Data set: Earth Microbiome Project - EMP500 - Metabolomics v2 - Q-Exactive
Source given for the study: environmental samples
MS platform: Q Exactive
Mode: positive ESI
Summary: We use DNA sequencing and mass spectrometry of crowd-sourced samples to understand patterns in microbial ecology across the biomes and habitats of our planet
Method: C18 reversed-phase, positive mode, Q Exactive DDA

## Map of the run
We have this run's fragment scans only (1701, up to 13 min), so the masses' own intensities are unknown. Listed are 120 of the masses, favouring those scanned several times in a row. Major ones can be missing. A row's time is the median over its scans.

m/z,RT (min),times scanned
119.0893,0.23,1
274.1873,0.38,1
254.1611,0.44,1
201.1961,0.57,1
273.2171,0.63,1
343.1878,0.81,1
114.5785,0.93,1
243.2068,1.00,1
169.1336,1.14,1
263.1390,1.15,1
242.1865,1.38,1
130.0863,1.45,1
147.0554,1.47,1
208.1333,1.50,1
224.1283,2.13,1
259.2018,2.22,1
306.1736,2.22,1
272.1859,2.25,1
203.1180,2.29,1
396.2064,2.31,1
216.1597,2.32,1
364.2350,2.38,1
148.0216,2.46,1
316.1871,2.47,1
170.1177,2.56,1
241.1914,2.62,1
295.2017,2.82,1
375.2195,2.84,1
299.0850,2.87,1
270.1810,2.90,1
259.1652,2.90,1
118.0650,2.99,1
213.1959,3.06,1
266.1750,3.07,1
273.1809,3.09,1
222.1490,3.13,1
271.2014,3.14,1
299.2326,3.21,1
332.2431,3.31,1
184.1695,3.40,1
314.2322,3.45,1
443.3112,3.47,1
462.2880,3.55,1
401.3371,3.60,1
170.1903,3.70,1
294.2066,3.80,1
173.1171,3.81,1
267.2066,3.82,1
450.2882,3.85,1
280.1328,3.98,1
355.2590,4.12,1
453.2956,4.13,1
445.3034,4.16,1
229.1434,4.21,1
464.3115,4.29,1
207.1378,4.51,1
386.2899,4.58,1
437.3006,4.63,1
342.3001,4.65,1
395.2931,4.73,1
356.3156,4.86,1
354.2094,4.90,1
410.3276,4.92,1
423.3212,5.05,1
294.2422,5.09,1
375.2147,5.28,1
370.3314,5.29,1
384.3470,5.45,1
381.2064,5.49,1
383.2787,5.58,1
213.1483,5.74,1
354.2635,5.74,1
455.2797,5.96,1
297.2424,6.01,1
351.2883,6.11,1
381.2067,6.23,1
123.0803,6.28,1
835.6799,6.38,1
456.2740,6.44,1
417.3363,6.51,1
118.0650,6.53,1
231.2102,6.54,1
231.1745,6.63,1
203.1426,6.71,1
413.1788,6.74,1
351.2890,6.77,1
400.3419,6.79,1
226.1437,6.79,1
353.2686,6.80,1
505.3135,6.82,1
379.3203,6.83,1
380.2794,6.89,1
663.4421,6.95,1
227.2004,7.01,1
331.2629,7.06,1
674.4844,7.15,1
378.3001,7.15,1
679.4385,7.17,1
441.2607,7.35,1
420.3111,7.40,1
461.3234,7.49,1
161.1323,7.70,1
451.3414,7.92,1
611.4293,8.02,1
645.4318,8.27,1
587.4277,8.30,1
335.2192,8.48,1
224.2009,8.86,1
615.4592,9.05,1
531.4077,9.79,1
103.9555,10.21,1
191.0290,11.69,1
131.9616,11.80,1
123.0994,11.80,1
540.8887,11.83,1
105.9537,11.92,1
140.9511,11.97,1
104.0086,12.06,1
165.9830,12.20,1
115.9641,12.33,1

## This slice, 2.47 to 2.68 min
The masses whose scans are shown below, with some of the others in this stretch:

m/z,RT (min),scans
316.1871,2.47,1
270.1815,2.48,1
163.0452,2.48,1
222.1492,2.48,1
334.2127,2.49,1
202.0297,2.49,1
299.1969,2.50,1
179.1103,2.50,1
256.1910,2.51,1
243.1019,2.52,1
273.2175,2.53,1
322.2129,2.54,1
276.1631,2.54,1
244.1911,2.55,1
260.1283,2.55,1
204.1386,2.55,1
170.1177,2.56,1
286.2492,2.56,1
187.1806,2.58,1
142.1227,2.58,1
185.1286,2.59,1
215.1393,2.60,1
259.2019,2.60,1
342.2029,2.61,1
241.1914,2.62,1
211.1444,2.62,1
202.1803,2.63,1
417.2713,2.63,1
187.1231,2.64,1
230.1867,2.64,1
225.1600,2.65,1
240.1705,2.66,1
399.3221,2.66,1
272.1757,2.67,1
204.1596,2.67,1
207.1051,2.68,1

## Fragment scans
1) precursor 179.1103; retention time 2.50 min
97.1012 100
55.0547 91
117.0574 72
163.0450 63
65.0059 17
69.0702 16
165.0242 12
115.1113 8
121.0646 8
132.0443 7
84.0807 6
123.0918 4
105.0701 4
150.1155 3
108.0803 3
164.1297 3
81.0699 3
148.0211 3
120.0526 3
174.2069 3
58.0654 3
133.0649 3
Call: Tentative composition C8H19O2S+. This spectrum alone may not be enough to confirm it. (p = 0.76).
Peaks:
  m/z 55.0547 C4H7+
  m/z 65.0059 CH5OS+
  m/z 69.0702 C5H9+
  m/z 97.1012 C7H13+
  m/z 115.1113 C7H15O+
Possible structures for C8H18O2S [M+H]+ (probability):
  C[S+]([O-])CCCCCCCO (in silico) (0.14)
  none of these (0.86)

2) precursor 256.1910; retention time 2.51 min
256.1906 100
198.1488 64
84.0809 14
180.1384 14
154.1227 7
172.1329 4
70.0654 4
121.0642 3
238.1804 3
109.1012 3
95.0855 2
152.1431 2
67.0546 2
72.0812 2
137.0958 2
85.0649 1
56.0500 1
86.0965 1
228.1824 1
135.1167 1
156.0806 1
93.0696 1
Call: Ion formula C14H26NO3+; adduct and structure open. (p = 0.99).
Peaks:
  m/z 70.0654 C4H8N+
  m/z 84.0809 C5H10N+
  m/z 109.1012 C8H13+
  m/z 121.0642 C8H9O+
  m/z 154.1227 C9H16NO+
  m/z 172.1329 C9H18NO2+
  m/z 180.1384 C11H18NO+
  m/z 198.1488 C11H20NO2+
  m/z 238.1804 C14H24NO2+
  m/z 256.1906 precursor

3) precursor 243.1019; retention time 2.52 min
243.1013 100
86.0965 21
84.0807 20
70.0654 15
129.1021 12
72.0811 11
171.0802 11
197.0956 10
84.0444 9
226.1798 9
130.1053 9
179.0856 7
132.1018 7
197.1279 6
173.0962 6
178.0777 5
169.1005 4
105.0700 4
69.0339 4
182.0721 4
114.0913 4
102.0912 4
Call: Losses from the precursor: CH2O2 to 197.0956, CH2O2 + H2O to 179.0856, C2H2O3 to 169.1005. Low-mass fragments fit 132.1018 C6H14NO2+, 129.1021 C6H13N2O+, 114.0913 C6H12NO+, 105.0700 C8H9+, 102.0912 C5H12NO+, 86.0965 C5H12N+, 84.0807 C5H10N+, 84.0444 C4H6NO+, 72.0811 C4H10N+, 70.0654 C4H8N+, 69.0339 C4H5O+. Possible markers: 86.0965 (leucine or isoleucine immonium), 84.0807 (lysine or pipecolate immonium), 84.0444 (glutamate or glutamine fragment).

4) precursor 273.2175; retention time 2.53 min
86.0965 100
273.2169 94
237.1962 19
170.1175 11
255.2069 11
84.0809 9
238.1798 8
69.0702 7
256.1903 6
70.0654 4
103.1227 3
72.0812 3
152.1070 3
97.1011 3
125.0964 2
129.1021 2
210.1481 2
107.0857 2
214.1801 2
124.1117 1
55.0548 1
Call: Likely formula C14H28N2O3 ([M+H]+, ion C14H29N2O3+). (p = 0.99). Likely class: Fatty Acyls.
Peaks:
  m/z 69.0702 C5H9+
  m/z 84.0809 C5H10N+
  m/z 86.0965 C5H12N+
  m/z 170.1175 C9H16NO2+
  m/z 237.1962 C14H25N2O+
  m/z 238.1798 C14H24NO2+
  m/z 255.2069 C14H27N2O2+
  m/z 256.1903 C14H26NO3+
  m/z 273.2169 precursor
Possible structures for C14H28N2O3 [M+H]+ (probability):
  NCCCCCNC(=O)CCCCCCCC(=O)O (in silico) (0.20)
  none of these (0.80)

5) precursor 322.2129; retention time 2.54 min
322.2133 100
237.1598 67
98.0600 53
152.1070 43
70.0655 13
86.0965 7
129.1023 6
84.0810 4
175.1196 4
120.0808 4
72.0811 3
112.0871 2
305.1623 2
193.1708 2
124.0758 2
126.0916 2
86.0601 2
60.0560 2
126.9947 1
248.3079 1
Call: Likely formula C17H27N3O3 ([M+H]+, ion C17H28N3O3+). (p = 0.71).
Peaks:
  m/z 70.0655 C4H8N+
  m/z 72.0811 C4H10N+
  m/z 84.0810 C5H10N+
  m/z 86.0965 C5H12N+
  m/z 98.0600 C5H8NO+
  m/z 120.0808 C8H10N+
  m/z 129.1023 C6H13N2O+
  m/z 152.1070 C9H14NO+
  m/z 237.1598 C13H21N2O2+
  m/z 322.2133 precursor

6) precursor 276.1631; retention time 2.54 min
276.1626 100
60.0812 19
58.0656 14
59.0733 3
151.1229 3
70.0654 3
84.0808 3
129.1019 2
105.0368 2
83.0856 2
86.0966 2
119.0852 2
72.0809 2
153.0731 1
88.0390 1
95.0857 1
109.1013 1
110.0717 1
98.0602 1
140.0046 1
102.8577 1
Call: Low-mass fragments fit 95.0857 C7H11+, 88.0390 C3H6NO2+, 86.0966 C5H12N+, 84.0808 C5H10N+, 83.0856 C6H11+, 72.0809 C4H10N+, 70.0654 C4H8N+, 60.0812 C3H10N+, 58.0656 C3H8N+. Possible markers: 70.0654 (proline immonium). Formula candidates: C13H26NO3S+ 0.28.

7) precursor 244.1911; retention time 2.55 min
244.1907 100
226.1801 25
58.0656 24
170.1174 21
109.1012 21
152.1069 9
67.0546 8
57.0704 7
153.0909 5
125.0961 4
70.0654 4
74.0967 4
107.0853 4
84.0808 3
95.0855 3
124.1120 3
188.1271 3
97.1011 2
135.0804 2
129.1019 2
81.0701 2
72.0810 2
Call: Tentative composition C13H26NO3+. (p = 0.70).
Peaks:
  m/z 57.0704 C4H9+
  m/z 58.0656 C3H8N+
  m/z 67.0546 C5H7+
  m/z 70.0654 C4H8N+
  m/z 72.0810 C4H10N+
  m/z 74.0967 C4H12N+
  m/z 81.0701 C6H9+
  m/z 84.0808 C5H10N+
  m/z 95.0855 C7H11+
  m/z 97.1011 C7H13+
  m/z 107.0853 C8H11+
  m/z 109.1012 C8H13+
  m/z 124.1120 C8H14N+
  m/z 125.0961 C8H13O+
  m/z 170.1174 C9H16NO2+
  m/z 188.1271 C9H18NO3+
  m/z 226.1801 C13H24NO2+
  m/z 244.1907 precursor

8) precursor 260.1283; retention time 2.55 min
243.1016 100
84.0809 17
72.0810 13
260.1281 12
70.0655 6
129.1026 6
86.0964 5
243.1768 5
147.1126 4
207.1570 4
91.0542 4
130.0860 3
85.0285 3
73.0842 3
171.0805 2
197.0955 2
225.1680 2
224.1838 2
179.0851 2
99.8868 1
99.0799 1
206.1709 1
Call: Ion formula C15H18NO3+; adduct and structure open. (p = 0.99).
Peaks:
  m/z 70.0655 C4H8N+
  m/z 72.0810 C4H10N+
  m/z 84.0809 C5H10N+
  m/z 86.0964 C5H12N+
  m/z 243.1016 C15H15O3+
  m/z 260.1281 precursor

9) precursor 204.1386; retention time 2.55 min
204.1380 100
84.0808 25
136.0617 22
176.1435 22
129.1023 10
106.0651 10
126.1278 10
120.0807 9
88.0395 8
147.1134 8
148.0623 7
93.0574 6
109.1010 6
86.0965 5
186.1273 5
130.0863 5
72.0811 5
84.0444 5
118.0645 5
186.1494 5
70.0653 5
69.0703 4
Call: Ion formula C13H18NO+; adduct and structure open. (p = 0.97).
Peaks:
  m/z 69.0703 C5H9+
  m/z 70.0653 C4H8N+
  m/z 72.0811 C4H10N+
  m/z 84.0444 C4H6NO+
  m/z 84.0808 C5H10N+
  m/z 86.0965 C5H12N+
  m/z 93.0574 C6H7N+•
  m/z 106.0651 C7H8N+
  m/z 109.1010 C8H13+
  m/z 118.0645 C8H8N+
  m/z 120.0807 C8H10N+
  m/z 176.1435 C12H18N+
  m/z 186.1273 C13H16N+
  m/z 204.1380 precursor
Possible structures for C13H19NO2 [M+H-H2O]+ (probability):
  8-pyridin-2-yloctanoic acid, O=C(O)CCCCCCCc1ccccn1 (0.41)
  none of these (0.59)

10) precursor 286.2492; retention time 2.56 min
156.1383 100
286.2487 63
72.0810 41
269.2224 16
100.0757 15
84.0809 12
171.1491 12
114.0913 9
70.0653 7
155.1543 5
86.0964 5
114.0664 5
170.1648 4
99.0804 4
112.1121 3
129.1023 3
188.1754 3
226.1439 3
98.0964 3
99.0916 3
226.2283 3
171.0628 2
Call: Likely formula C15H31N3O2 ([M+H]+, ion C15H32N3O2+). (p = 0.96).
Peaks:
  m/z 70.0653 C4H8N+
  m/z 72.0810 C4H10N+
  m/z 84.0809 C5H10N+
  m/z 86.0964 C5H12N+
  m/z 100.0757 C5H10NO+
  m/z 114.0664 C4H8N3O+
  m/z 114.0913 C6H12NO+
  m/z 155.1543 C9H19N2+
  m/z 156.1383 C9H18NO+
  m/z 170.1648 C9H20N3+
  m/z 171.1491 C9H19N2O+
  m/z 269.2224 C15H29N2O2+
  m/z 286.2487 precursor
Possible structures for C15H31N3O2 [M+H]+ (probability):
  CCCCCC(=O)NCCCNCCCCNC(C)=O (in silico) (0.14)
  CCCCCC(=O)NCCCCNCCCNC(C)=O (in silico) (0.05)
  CC(=O)NCCCCNCCCNC(=O)C(C)C(C)C (in silico) (0.03)
  none of these (0.78)

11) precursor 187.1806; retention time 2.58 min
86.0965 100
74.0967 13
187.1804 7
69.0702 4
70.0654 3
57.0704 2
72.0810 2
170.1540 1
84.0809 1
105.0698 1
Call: Likely formula C10H22N2O ([M+H]+, ion C10H23N2O+). (p = 0.93).
Peaks:
  m/z 69.0702 C5H9+
  m/z 74.0967 C4H12N+
  m/z 86.0965 C5H12N+
  m/z 187.1804 precursor
Possible structures for C10H22N2O [M+H]+ (probability):
  C5:0 Cadaverine, CCCCC(=O)NCCCCCN (in silico) (0.06)
  N-(5-aminopentyl)-3-methylbutanamide, CC(C)CC(=O)NCCCCCN (in silico) (0.05)
  none of these (0.89)

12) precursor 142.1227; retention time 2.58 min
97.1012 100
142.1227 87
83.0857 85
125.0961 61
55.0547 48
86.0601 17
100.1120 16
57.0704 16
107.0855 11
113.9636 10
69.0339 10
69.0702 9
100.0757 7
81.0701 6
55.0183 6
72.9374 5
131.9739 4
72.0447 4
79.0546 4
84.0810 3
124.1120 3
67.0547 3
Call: Ion formula C8H16NO+; adduct and structure open. (p = 1.00).
Peaks:
  m/z 55.0183 C3H3O+
  m/z 55.0547 C4H7+
  m/z 57.0704 C4H9+
  m/z 69.0339 C4H5O+
  m/z 69.0702 C5H9+
  m/z 81.0701 C6H9+
  m/z 83.0857 C6H11+
  m/z 86.0601 C4H8NO+
  m/z 97.1012 C7H13+
  m/z 100.0757 C5H10NO+
  m/z 100.1120 C6H14N+
  m/z 107.0855 C8H11+
  m/z 125.0961 C8H13O+
  m/z 142.1227 precursor

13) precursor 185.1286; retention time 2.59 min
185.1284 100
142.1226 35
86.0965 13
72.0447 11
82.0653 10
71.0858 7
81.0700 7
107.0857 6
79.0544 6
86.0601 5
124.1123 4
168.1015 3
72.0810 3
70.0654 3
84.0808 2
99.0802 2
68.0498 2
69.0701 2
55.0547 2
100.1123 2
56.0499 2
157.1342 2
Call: Ion formula C9H17N2O2+; adduct and structure open. (p = 0.95).
Peaks:
  m/z 55.0547 C4H7+
  m/z 56.0499 C3H6N+
  m/z 68.0498 C4H6N+
  m/z 69.0701 C5H9+
  m/z 70.0654 C4H8N+
  m/z 71.0858 C5H11+
  m/z 72.0447 C3H6NO+
  m/z 72.0810 C4H10N+
  m/z 79.0544 C6H7+
  m/z 81.0700 C6H9+
  m/z 82.0653 C5H8N+
  m/z 84.0808 C5H10N+
  m/z 86.0601 C4H8NO+
  m/z 86.0965 C5H12N+
  m/z 99.0802 C6H11O+
  m/z 100.1123 C6H14N+
  m/z 107.0857 C8H11+
  m/z 124.1123 C8H14N+
  m/z 142.1226 C8H16NO+
  m/z 157.1342 C8H17N2O+
  m/z 168.1015 C9H14NO2+
  m/z 185.1284 precursor

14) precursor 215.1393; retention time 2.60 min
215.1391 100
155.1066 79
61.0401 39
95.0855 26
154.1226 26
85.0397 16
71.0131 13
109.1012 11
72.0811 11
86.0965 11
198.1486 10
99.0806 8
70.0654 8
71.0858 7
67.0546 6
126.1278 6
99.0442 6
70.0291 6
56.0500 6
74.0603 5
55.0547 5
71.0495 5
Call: Tentatively Dethiobiotin, CC1NC(=O)NC1CCCCCC(=O)O (C10H18N2O3, [M+H]+). (p = 0.58).
Peaks:
  m/z 55.0547 C4H7+
  m/z 56.0500 C3H6N+
  m/z 67.0546 C5H7+
  m/z 70.0291 C3H4NO+
  m/z 70.0654 C4H8N+
  m/z 71.0131 C3H3O2+
  m/z 71.0495 C4H7O+
  m/z 71.0858 C5H11+
  m/z 72.0811 C4H10N+
  m/z 74.0603 C3H8NO+
  m/z 85.0397 C3H5N2O+
  m/z 86.0965 C5H12N+
  m/z 95.0855 C7H11+
  m/z 99.0442 C5H7O2+
  m/z 99.0806 C6H11O+
  m/z 109.1012 C8H13+
  m/z 126.1278 C8H16N+
  m/z 154.1226 C9H16NO+
  m/z 155.1066 C9H15O2+
  m/z 215.1391 precursor
Possible structures for C10H18N2O3 [M+H]+ (probability):
  Dethiobiotin, CC1NC(=O)NC1CCCCCC(=O)O (0.58)
  none of these (0.42)

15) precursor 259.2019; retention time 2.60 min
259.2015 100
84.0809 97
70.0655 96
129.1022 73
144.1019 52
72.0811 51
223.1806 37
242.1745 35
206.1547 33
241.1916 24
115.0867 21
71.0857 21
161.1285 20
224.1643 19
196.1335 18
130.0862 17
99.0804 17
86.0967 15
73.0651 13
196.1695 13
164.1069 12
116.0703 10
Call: Likely formula C13H26N2O3 ([M+H]+, ion C13H27N2O3+). (p = 0.82).
Peaks:
  m/z 70.0655 C4H8N+
  m/z 71.0857 C5H11+
  m/z 72.0811 C4H10N+
  m/z 73.0651 C4H9O+
  m/z 84.0809 C5H10N+
  m/z 86.0967 C5H12N+
  m/z 99.0804 C6H11O+
  m/z 115.0867 C5H11N2O+
  m/z 116.0703 C5H10NO2+
  m/z 129.1022 C6H13N2O+
  m/z 130.0862 C6H12NO2+
  m/z 144.1019 C7H14NO2+
  m/z 161.1285 C7H17N2O2+
  m/z 164.1069 C10H14NO+
  m/z 196.1335 C11H18NO2+
  m/z 196.1695 C12H22NO+
  m/z 206.1547 C13H20NO+
  m/z 223.1806 C13H23N2O+
  m/z 224.1643 C13H22NO2+
  m/z 241.1916 C13H25N2O2+
  m/z 242.1745 C13H24NO3+
  m/z 259.2015 precursor

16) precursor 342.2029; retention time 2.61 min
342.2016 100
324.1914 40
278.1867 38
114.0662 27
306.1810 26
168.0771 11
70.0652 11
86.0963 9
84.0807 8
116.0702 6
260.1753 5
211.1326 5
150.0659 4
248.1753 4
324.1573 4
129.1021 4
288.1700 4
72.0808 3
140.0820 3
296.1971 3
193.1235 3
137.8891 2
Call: Tentative composition C16H28N3O5+. (p = 0.60).
Peaks:
  m/z 70.0652 C4H8N+
  m/z 72.0808 C4H10N+
  m/z 84.0807 C5H10N+
  m/z 86.0963 C5H12N+
  m/z 114.0662 C4H8N3O+
  m/z 129.1021 C6H13N2O+
  m/z 140.0820 C6H10N3O+
  m/z 150.0659 C7H8N3O+
  m/z 168.0771 C7H10N3O2+
  m/z 211.1326 C12H19O3+
  m/z 248.1753 C14H22N3O+
  m/z 260.1753 C15H22N3O+
  m/z 278.1867 C15H24N3O2+
  m/z 288.1700 C16H22N3O2+
  m/z 296.1971 C15H26N3O3+
  m/z 306.1810 C16H24N3O3+
  m/z 324.1914 C16H26N3O4+
  m/z 342.2016 precursor

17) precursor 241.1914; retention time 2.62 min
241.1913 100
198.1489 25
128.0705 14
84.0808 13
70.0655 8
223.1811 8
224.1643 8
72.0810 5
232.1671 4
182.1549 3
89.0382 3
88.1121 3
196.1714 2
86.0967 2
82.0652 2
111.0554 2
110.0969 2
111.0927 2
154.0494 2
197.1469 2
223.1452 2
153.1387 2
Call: Appears at about the same time as scan 15, and together they fit one molecule, C13H26N2O3, as [M+H]+ there and [M+H-H2O]+ here. The ion is then C13H25N2O2+.
Peaks:
  m/z 70.0655 C4H8N+
  m/z 72.0810 C4H10N+
  m/z 82.0652 C5H8N+
  m/z 84.0808 C5H10N+
  m/z 86.0967 C5H12N+
  m/z 88.1121 C5H14N+
  m/z 89.0382 C7H5+
  m/z 110.0969 C7H12N+
  m/z 111.0554 C5H7N2O+
  m/z 128.0705 C6H10NO2+
  m/z 153.1387 C9H17N2+
  m/z 198.1489 C11H20NO2+
  m/z 223.1811 C13H23N2O+
  m/z 224.1643 C13H22NO2+
  m/z 241.1913 precursor

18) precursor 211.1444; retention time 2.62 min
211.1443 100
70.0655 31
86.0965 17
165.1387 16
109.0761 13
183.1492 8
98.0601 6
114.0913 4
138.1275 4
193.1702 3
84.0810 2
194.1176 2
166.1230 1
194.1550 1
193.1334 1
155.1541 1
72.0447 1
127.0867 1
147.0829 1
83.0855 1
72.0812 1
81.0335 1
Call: Likely formula C11H18N2O2 ([M+H]+, ion C11H19N2O2+). (p = 0.93). Likely class: Carboxylic acids and derivatives.
Peaks:
  m/z 70.0655 C4H8N+
  m/z 84.0810 C5H10N+
  m/z 86.0965 C5H12N+
  m/z 98.0601 C5H8NO+
  m/z 109.0761 C6H9N2+
  m/z 114.0913 C6H12NO+
  m/z 138.1275 C9H16N+
  m/z 165.1387 C10H17N2+
  m/z 166.1230 C10H16NO+
  m/z 183.1492 C10H19N2O+
  m/z 194.1176 C11H16NO2+
  m/z 211.1443 precursor
Possible structures for C11H18N2O2 [M+H]+ (probability):
  Cyclo(proline-leucine), CC(C)CC1NC(=O)C2CCCN2C1=O (0.38)
  none of these (0.62)

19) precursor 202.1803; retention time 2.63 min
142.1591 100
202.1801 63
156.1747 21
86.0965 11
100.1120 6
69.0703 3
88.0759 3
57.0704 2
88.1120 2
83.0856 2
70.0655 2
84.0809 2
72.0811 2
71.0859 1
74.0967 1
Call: Likely formula C11H23NO2 ([M+H]+, ion C11H24NO2+). (p = 0.95).
Peaks:
  m/z 86.0965 C5H12N+
  m/z 100.1120 C6H14N+
  m/z 142.1591 C9H20N+
  m/z 156.1747 C10H22N+
  m/z 202.1801 precursor

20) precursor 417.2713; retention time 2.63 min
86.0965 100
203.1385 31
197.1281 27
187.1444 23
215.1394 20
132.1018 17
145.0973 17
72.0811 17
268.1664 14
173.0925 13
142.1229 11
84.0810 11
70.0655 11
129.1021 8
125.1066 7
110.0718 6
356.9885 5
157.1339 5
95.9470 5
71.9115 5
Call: Likely formula C19H36N4O6 ([M+H]+, ion C19H37N4O6+). (p = 0.97). Likely class: Polypeptides.
Peaks:
  m/z 70.0655 C4H8N+
  m/z 72.0811 C4H10N+
  m/z 84.0810 C5H10N+
  m/z 86.0965 C5H12N+
  m/z 110.0718 C5H8N3+
  m/z 125.1066 C7H13N2+
  m/z 129.1021 C6H13N2O+
  m/z 132.1018 C6H14NO2+
  m/z 142.1229 C8H16NO+
  m/z 145.0973 C6H13N2O2+
  m/z 157.1339 C8H17N2O+
  m/z 173.0925 C7H13N2O3+
  m/z 187.1444 C9H19N2O2+
  m/z 197.1281 C10H17N2O2+
  m/z 203.1385 C9H19N2O3+
  m/z 215.1394 C10H19N2O3+

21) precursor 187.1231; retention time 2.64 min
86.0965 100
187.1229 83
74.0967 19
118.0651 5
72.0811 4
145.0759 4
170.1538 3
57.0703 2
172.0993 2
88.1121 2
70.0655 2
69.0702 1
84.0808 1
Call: Likely formula C12H14N2 ([M+H]+, ion C12H15N2+).

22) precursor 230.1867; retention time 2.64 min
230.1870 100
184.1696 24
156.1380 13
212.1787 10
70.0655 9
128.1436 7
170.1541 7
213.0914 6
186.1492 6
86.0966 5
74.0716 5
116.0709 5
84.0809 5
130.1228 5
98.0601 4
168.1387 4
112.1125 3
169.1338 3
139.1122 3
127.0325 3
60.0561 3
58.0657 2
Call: Low-mass fragments fit 170.1541 C10H20NO+, 169.1338 C9H17N2O+, 156.1380 C9H18NO+, 139.1122 C9H15O+, 130.1228 C7H16NO+, 128.1436 C8H18N+, 116.0709 C5H10NO2+, 112.1125 C7H14N+, 98.0601 C5H8NO+, 86.0966 C5H12N+, 84.0809 C5H10N+, 74.0716 C2H8N3+, 70.0655 C4H8N+. Possible markers: 86.0966 (leucine or isoleucine immonium), 84.0809 (lysine or pipecolate immonium), 70.0655 (proline immonium).

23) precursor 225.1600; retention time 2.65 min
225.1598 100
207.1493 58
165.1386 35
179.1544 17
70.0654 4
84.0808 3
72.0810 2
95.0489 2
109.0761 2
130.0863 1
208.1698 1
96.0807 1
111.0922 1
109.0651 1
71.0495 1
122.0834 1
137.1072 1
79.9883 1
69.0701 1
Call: Likely formula C12H20N2O2 ([M+H]+, ion C12H21N2O2+). (p = 0.96).
Peaks:
  m/z 70.0654 C4H8N+
  m/z 84.0808 C5H10N+
  m/z 165.1386 C10H17N2+
  m/z 179.1544 C11H19N2+
  m/z 207.1493 C12H19N2O+
  m/z 225.1598 precursor

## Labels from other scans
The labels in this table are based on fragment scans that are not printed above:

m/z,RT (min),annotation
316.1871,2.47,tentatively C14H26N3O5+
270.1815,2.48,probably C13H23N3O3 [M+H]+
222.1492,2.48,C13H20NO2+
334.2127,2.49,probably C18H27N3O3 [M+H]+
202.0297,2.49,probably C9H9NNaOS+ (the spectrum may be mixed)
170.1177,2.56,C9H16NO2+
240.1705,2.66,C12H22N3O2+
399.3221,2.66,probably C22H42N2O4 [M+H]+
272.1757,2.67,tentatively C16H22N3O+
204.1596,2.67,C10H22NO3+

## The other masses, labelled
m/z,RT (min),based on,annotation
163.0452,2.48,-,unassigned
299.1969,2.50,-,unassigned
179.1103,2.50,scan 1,tentatively C8H19O2S+
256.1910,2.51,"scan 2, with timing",probably [M+H-NH3]+ of the molecule that gives 273.2175 (C14H28N2O3)
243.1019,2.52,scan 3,unassigned
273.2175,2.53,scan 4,probably C14H28N2O3 [M+H]+
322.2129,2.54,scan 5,probably C17H27N3O3 [M+H]+
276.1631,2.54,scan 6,unassigned
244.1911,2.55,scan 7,tentatively C13H26NO3+
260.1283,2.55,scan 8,C15H18NO3+
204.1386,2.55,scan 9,C13H18NO+
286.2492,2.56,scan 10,probably C15H31N3O2 [M+H]+
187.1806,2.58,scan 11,probably C10H22N2O [M+H]+
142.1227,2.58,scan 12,C8H16NO+
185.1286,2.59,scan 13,C9H17N2O2+
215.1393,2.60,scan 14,"tentatively Dethiobiotin, C10H18N2O3 [M+H]+"
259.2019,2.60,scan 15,probably C13H26N2O3 [M+H]+
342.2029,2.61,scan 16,tentatively C16H28N3O5+
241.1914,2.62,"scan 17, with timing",probably [M+H-H2O]+ of the molecule that gives 259.2019 (C13H26N2O3)
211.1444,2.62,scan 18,probably C11H18N2O2 [M+H]+
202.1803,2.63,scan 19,probably C11H23NO2 [M+H]+
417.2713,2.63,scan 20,probably C19H36N4O6 [M+H]+
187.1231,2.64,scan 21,probably C12H14N2 [M+H]+
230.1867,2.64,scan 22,unassigned
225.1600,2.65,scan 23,probably C12H20N2O2 [M+H]+
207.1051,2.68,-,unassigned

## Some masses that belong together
- At 2.53 min, 2 masses probably come from one molecule, C14H28N2O3: 273.2175 [M+H]+ and 256.1910 [M+H-NH3]+.
- At 2.60 min, 2 masses probably come from one molecule, C13H26N2O3: 259.2019 [M+H]+ and 241.1914 [M+H-H2O]+.